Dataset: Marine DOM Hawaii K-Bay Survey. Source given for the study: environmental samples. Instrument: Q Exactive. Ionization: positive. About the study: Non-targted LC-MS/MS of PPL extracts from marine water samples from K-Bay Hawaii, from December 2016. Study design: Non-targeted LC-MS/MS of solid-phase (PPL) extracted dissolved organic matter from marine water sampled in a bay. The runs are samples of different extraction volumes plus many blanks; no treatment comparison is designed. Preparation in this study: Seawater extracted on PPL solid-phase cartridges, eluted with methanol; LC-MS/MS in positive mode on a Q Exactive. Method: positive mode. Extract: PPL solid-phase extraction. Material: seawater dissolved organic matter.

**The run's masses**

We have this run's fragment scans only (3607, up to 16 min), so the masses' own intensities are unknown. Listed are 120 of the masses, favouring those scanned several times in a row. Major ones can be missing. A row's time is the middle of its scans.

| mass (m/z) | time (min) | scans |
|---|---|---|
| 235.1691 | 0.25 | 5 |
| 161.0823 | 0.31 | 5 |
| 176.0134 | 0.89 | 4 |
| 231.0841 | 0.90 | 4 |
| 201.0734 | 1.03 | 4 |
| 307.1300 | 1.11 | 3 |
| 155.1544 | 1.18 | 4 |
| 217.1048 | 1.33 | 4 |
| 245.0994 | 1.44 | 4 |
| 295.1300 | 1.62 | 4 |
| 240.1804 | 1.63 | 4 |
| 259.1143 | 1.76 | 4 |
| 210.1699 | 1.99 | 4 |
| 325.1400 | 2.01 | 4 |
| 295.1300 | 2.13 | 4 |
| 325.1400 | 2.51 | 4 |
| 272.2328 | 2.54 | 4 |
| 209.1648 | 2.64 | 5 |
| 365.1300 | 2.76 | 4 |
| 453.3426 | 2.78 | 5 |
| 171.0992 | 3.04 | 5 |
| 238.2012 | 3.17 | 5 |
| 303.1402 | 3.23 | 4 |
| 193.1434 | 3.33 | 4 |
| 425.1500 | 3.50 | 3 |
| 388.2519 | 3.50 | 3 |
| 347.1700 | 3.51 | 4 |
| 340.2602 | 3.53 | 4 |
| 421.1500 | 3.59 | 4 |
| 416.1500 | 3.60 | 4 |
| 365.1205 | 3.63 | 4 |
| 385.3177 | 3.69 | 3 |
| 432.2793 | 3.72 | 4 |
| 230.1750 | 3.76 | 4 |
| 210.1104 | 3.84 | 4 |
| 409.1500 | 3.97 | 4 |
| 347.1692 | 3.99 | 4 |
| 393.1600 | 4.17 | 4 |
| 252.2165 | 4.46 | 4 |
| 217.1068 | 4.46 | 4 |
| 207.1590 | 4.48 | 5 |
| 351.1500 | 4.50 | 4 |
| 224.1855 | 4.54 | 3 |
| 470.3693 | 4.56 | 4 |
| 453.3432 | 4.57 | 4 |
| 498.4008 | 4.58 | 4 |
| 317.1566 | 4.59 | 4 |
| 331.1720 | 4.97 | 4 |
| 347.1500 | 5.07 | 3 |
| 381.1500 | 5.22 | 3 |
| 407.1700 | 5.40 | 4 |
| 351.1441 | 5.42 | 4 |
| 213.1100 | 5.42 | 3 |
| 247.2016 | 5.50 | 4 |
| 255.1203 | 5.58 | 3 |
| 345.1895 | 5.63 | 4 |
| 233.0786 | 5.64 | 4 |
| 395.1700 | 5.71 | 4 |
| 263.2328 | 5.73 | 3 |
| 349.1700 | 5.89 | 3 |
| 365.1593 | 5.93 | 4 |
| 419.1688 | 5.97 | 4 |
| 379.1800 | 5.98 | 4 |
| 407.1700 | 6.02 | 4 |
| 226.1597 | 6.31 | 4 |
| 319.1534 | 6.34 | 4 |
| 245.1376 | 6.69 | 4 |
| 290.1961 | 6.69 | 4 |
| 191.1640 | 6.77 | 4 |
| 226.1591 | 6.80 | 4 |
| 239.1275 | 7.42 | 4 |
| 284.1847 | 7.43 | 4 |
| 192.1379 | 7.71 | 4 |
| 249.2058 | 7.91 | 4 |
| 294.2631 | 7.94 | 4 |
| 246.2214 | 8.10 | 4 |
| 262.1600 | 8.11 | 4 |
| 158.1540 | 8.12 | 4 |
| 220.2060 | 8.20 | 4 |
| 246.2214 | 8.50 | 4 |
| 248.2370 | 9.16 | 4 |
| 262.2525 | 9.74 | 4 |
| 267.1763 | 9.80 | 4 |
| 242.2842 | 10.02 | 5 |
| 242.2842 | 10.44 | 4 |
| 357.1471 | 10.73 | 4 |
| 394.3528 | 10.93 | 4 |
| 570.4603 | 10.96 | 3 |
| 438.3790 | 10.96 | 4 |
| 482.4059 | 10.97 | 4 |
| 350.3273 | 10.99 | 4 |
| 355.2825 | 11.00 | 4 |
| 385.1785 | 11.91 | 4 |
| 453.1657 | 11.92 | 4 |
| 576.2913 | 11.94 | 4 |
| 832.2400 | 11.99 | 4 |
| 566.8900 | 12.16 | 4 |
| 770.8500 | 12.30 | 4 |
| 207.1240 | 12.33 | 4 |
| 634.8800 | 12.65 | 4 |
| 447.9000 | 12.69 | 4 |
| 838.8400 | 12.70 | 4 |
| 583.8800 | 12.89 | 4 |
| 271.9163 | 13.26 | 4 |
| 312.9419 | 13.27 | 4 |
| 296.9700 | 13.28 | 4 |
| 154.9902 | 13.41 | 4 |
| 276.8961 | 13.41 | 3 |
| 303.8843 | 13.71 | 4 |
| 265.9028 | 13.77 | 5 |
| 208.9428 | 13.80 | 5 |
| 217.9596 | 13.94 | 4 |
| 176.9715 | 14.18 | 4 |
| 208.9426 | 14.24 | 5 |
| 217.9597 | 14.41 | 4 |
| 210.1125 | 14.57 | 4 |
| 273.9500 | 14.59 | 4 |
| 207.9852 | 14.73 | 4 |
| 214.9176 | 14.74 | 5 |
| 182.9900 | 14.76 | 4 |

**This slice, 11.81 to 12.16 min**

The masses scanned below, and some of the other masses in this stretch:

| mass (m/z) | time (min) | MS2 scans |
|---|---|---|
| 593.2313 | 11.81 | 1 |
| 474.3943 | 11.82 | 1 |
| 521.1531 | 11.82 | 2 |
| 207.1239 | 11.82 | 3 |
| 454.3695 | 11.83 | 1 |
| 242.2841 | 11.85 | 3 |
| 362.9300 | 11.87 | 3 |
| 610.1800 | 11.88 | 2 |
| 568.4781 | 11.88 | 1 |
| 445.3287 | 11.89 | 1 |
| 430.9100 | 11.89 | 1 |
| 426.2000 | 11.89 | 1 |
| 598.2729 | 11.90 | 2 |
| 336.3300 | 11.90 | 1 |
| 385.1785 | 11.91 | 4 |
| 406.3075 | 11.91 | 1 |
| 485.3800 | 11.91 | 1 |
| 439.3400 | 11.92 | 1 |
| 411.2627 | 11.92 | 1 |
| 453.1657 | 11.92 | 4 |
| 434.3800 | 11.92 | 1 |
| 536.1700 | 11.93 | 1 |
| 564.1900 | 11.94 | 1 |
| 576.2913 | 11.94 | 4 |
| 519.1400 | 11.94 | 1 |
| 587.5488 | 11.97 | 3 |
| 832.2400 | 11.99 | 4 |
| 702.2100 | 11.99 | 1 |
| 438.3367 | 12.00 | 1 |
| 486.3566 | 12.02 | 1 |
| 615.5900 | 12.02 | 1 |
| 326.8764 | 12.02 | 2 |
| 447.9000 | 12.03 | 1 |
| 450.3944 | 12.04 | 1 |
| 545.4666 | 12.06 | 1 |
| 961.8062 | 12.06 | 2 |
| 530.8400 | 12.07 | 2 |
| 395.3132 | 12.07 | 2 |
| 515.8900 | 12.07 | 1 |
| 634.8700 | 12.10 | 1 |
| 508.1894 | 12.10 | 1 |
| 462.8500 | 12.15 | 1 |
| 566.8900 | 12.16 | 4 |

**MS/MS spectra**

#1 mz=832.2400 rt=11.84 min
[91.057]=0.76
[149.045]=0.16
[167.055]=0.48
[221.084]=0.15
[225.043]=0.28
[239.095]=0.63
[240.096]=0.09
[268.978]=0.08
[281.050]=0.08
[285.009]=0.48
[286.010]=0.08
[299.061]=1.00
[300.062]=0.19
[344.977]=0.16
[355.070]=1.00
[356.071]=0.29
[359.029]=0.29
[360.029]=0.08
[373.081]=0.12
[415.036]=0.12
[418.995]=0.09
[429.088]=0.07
Likely siloxane background ion. (p = 0.95)

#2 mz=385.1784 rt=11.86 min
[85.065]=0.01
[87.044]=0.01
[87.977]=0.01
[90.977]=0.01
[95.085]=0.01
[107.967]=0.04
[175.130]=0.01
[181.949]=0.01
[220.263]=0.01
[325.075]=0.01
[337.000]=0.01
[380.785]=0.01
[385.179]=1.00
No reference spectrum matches. No confident formula. Low-mass fragments fit 95.085 C7H11+, 87.044 C4H7O2+.

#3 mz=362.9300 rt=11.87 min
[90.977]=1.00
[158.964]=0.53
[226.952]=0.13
Likely salt cluster ion. (p = 0.97)

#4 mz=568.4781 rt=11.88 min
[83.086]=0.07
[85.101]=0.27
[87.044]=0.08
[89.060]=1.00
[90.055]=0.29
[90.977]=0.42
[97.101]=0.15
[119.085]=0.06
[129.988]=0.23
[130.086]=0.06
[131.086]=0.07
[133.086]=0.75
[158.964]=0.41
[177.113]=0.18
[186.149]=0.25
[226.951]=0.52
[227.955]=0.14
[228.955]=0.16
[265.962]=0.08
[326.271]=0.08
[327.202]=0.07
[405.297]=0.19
Composition C30H66NO8+; not identified further. (p = 0.96).
Peak formulas, by exact mass: 83.086 C6H11+; 85.101 C6H13+; 87.044 C4H7O2+; 97.101 C7H13+; 119.085 C9H11+; 131.086 C10H11+; 186.149 C10H20NO2+; 327.202 C14H31O8+

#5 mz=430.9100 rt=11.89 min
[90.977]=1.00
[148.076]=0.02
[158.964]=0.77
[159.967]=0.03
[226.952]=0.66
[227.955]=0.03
Likely salt cluster ion. (p = 0.80)

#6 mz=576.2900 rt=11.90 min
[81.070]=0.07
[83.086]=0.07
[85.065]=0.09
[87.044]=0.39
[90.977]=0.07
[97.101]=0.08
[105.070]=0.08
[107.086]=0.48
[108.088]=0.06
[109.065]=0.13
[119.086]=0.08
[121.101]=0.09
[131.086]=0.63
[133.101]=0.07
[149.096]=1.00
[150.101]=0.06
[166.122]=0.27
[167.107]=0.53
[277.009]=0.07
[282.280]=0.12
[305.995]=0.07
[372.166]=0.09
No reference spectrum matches. Ranked ion formulas (unconfirmed): C27H47NO10P+, score 0.10. Low-mass fragments fit 133.101 C10H13+, 131.086 C10H11+, 121.101 C9H13+, 119.086 C9H11+, 107.086 C8H11+, 105.070 C8H9+, 97.101 C7H13+, 87.044 C4H7O2+, 83.086 C6H11+, 81.070 C6H9+.

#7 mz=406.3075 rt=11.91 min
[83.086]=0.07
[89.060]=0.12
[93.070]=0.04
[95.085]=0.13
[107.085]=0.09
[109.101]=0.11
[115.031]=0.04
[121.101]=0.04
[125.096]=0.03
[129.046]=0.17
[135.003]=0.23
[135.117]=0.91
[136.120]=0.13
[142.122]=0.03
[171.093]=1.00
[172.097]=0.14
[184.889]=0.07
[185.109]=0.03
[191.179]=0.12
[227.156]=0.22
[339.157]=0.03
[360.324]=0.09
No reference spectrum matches. Ranked ion formulas (unconfirmed): C21H45NO4P+, score 0.33. Low-mass fragments fit 135.117 C10H15+, 109.101 C8H13+, 107.085 C8H11+, 95.085 C7H11+, 89.060 C4H9O2+, 83.086 C6H11+.

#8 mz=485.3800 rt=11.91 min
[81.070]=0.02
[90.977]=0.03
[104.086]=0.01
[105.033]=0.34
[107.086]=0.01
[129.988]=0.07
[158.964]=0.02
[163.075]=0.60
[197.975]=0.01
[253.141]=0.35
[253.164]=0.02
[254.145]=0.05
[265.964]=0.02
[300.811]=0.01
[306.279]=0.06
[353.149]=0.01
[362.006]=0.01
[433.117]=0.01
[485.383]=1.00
Likely formula C26H54O6 ([M+Na]+, ion C26H54NaO6+). This ion alone may not settle the call. (p = 0.73).
Peak formulas, by exact mass: 105.033 C7H5O+; 485.383 C26H54NaO6+ (precursor)

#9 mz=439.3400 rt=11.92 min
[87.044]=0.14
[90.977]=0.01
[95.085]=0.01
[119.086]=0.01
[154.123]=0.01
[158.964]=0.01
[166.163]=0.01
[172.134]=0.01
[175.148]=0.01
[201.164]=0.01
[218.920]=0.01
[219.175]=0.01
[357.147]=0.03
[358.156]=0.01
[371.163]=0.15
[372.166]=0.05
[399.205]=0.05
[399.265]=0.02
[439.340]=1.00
Best ion formula, uncertain: C24H48NaO5+. This ion alone may not settle the call.

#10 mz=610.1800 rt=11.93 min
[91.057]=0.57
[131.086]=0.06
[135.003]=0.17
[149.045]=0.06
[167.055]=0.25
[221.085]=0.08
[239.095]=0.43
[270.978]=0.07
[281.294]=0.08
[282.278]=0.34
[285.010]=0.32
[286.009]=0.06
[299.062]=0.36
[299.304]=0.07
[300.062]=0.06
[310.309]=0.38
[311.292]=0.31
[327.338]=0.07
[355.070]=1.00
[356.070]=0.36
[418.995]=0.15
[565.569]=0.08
Likely siloxane background ion. This scan alone may not settle the call. (p = 0.90)

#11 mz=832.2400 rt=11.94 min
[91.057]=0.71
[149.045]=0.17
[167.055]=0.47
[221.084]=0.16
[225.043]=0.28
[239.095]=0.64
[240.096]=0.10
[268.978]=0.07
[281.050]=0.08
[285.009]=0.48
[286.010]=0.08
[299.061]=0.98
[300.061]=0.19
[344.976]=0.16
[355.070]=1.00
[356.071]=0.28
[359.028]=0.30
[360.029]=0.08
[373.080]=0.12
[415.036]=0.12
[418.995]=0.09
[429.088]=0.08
Likely siloxane background ion. (p = 0.95)

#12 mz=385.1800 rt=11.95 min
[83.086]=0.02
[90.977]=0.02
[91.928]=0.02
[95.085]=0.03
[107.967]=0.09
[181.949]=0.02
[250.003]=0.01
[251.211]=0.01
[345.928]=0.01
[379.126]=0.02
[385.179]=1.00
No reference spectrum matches. No confident formula. Low-mass fragments fit 95.085 C7H11+, 83.086 C6H11+.

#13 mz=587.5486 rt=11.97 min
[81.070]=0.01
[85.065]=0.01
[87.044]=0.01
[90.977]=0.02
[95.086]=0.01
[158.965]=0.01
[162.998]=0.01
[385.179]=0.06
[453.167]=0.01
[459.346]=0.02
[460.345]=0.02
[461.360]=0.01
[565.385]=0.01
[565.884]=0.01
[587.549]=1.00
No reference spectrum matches. No confident formula. Low-mass fragments fit 95.086 C7H11+, 87.044 C4H7O2+, 81.070 C6H9+.

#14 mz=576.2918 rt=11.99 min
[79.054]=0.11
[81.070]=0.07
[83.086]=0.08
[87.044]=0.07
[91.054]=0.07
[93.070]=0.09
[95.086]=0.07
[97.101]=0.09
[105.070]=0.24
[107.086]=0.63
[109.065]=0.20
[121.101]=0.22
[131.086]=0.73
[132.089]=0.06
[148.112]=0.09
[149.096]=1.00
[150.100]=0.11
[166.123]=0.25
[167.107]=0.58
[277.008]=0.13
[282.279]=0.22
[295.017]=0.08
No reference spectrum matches. Ranked ion formulas (unconfirmed): C27H47NO10P+, score 0.20. Low-mass fragments fit 148.112 C10H14N+, 131.086 C10H11+, 121.101 C9H13+, 107.086 C8H11+, 105.070 C8H9+, 97.101 C7H13+, 95.086 C7H11+, 93.070 C7H9+, 91.054 C7H7+, 87.044 C4H7O2+, 83.086 C6H11+, 81.070 C6H9+, 79.054 C6H7+.

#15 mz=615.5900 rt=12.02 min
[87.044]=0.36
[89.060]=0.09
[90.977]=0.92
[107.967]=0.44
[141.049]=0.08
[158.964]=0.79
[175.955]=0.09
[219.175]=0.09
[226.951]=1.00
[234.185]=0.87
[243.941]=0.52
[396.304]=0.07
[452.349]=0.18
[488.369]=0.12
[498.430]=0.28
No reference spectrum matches. No confident formula. Low-mass fragments fit 89.060 C4H9O2+, 87.044 C4H7O2+.

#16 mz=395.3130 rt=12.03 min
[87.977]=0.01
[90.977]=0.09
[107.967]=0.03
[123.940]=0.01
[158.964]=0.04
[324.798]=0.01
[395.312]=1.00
Best ion formula, uncertain: C22H44NaO4+. This ion alone may not settle the call.

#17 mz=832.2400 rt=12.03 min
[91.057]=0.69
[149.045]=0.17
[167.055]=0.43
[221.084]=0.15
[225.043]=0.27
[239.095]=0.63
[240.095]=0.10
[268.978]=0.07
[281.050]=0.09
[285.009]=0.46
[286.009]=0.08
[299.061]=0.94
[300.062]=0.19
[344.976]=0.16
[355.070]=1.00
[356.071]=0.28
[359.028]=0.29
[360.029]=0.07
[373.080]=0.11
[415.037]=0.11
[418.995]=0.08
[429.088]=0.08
Likely siloxane background ion. (p = 0.95)

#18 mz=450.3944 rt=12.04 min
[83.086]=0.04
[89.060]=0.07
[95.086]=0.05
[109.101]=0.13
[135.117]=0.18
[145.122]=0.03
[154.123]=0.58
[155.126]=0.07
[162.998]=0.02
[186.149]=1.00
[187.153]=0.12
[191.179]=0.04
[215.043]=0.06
Composition C28H52NO3+; not identified further. (p = 1.00).
Peak formulas, by exact mass: 95.086 C7H11+; 109.101 C8H13+; 135.117 C10H15+; 154.123 C9H16NO+; 186.149 C10H20NO2+

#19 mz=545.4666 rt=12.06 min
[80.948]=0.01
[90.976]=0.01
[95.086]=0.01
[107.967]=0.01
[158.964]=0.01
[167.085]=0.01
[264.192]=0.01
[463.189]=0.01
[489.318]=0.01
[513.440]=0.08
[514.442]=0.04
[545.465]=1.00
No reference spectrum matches. No confident formula. Neutral losses: CH4O to 513.440. Low-mass fragments fit 95.086 C7H11+.

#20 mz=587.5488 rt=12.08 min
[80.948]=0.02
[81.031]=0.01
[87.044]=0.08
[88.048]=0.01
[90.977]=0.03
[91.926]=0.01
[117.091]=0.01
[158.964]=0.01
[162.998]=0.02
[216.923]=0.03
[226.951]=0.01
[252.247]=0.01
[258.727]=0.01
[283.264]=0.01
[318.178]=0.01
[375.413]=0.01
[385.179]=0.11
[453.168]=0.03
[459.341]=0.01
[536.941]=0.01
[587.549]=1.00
Likely inorganic or metal-containing ion. This scan alone may not settle the call. (p = 0.77)

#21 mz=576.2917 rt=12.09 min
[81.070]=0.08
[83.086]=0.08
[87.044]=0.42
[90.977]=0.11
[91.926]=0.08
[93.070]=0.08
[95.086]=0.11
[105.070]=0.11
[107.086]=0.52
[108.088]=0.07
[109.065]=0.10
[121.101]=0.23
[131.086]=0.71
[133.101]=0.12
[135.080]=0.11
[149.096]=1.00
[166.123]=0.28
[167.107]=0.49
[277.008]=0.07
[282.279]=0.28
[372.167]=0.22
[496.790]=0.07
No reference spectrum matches. Ranked ion formulas (unconfirmed): C27H47NO10P+, score 0.17. Low-mass fragments fit 133.101 C10H13+, 131.086 C10H11+, 121.101 C9H13+, 107.086 C8H11+, 105.070 C8H9+, 95.086 C7H11+, 93.070 C7H9+, 87.044 C4H7O2+, 83.086 C6H11+, 81.070 C6H9+.

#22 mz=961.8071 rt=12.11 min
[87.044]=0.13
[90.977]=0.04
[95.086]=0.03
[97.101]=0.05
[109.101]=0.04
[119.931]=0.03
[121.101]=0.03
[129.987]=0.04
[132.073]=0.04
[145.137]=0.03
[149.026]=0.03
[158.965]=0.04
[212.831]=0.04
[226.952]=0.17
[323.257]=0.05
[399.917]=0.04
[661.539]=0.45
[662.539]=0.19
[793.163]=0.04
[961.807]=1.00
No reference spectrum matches. No confident formula. Low-mass fragments fit 121.101 C9H13+, 109.101 C8H13+, 97.101 C7H13+, 95.086 C7H11+, 87.044 C4H7O2+.

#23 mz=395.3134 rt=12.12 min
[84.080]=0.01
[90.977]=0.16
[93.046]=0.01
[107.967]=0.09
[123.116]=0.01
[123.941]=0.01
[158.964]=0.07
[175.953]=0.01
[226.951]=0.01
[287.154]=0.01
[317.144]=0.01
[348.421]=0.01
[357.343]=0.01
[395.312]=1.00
Composition C22H44NaO4+; not identified further. This ion alone may not settle the call.

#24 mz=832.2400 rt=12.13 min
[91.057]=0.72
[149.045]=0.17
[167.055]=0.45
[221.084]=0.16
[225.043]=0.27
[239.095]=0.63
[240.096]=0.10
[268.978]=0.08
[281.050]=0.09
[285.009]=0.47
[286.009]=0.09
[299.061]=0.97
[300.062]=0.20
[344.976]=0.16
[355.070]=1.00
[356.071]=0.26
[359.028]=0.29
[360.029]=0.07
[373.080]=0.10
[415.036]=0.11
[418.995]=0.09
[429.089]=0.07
Likely siloxane background ion. (p = 0.95)

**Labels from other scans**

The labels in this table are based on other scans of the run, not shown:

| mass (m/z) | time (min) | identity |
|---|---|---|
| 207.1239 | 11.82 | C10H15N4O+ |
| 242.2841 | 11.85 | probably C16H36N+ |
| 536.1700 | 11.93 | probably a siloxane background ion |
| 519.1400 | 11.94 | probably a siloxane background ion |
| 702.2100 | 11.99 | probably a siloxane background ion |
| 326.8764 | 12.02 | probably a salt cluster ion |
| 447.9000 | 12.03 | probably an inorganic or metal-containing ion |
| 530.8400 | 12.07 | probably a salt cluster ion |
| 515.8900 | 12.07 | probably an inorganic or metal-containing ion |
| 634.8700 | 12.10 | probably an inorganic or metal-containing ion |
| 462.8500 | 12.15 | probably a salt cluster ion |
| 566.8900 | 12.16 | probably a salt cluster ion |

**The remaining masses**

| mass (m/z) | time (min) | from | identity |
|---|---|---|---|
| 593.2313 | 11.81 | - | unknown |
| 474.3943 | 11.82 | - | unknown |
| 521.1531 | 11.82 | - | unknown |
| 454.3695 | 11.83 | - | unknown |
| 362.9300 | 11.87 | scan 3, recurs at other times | probably a salt cluster ion (perhaps background, or a peak's tail) |
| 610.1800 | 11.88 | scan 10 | probably a siloxane background ion |
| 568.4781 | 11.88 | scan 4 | C30H66NO8+ |
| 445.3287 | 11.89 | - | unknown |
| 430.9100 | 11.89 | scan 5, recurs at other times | probably a salt cluster ion (perhaps background, or a peak's tail) |
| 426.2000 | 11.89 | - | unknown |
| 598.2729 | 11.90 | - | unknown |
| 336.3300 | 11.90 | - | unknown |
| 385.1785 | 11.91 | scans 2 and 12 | unknown |
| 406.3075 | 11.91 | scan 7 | unknown |
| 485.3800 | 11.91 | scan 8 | probably C26H54O6 [M+Na]+ |
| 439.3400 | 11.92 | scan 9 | tentatively C24H48NaO5+ |
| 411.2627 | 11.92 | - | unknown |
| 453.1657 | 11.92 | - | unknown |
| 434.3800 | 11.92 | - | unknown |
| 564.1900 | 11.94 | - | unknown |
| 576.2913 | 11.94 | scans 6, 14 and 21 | unknown |
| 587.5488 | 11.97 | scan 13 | unknown |
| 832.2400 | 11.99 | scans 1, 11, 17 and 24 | probably a siloxane background ion |
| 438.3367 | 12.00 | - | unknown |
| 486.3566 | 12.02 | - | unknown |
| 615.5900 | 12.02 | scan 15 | unknown |
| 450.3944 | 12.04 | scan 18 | C28H52NO3+ |
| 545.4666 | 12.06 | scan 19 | unknown |
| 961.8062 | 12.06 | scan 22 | unknown |
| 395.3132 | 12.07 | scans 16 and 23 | tentatively C22H44NaO4+ |
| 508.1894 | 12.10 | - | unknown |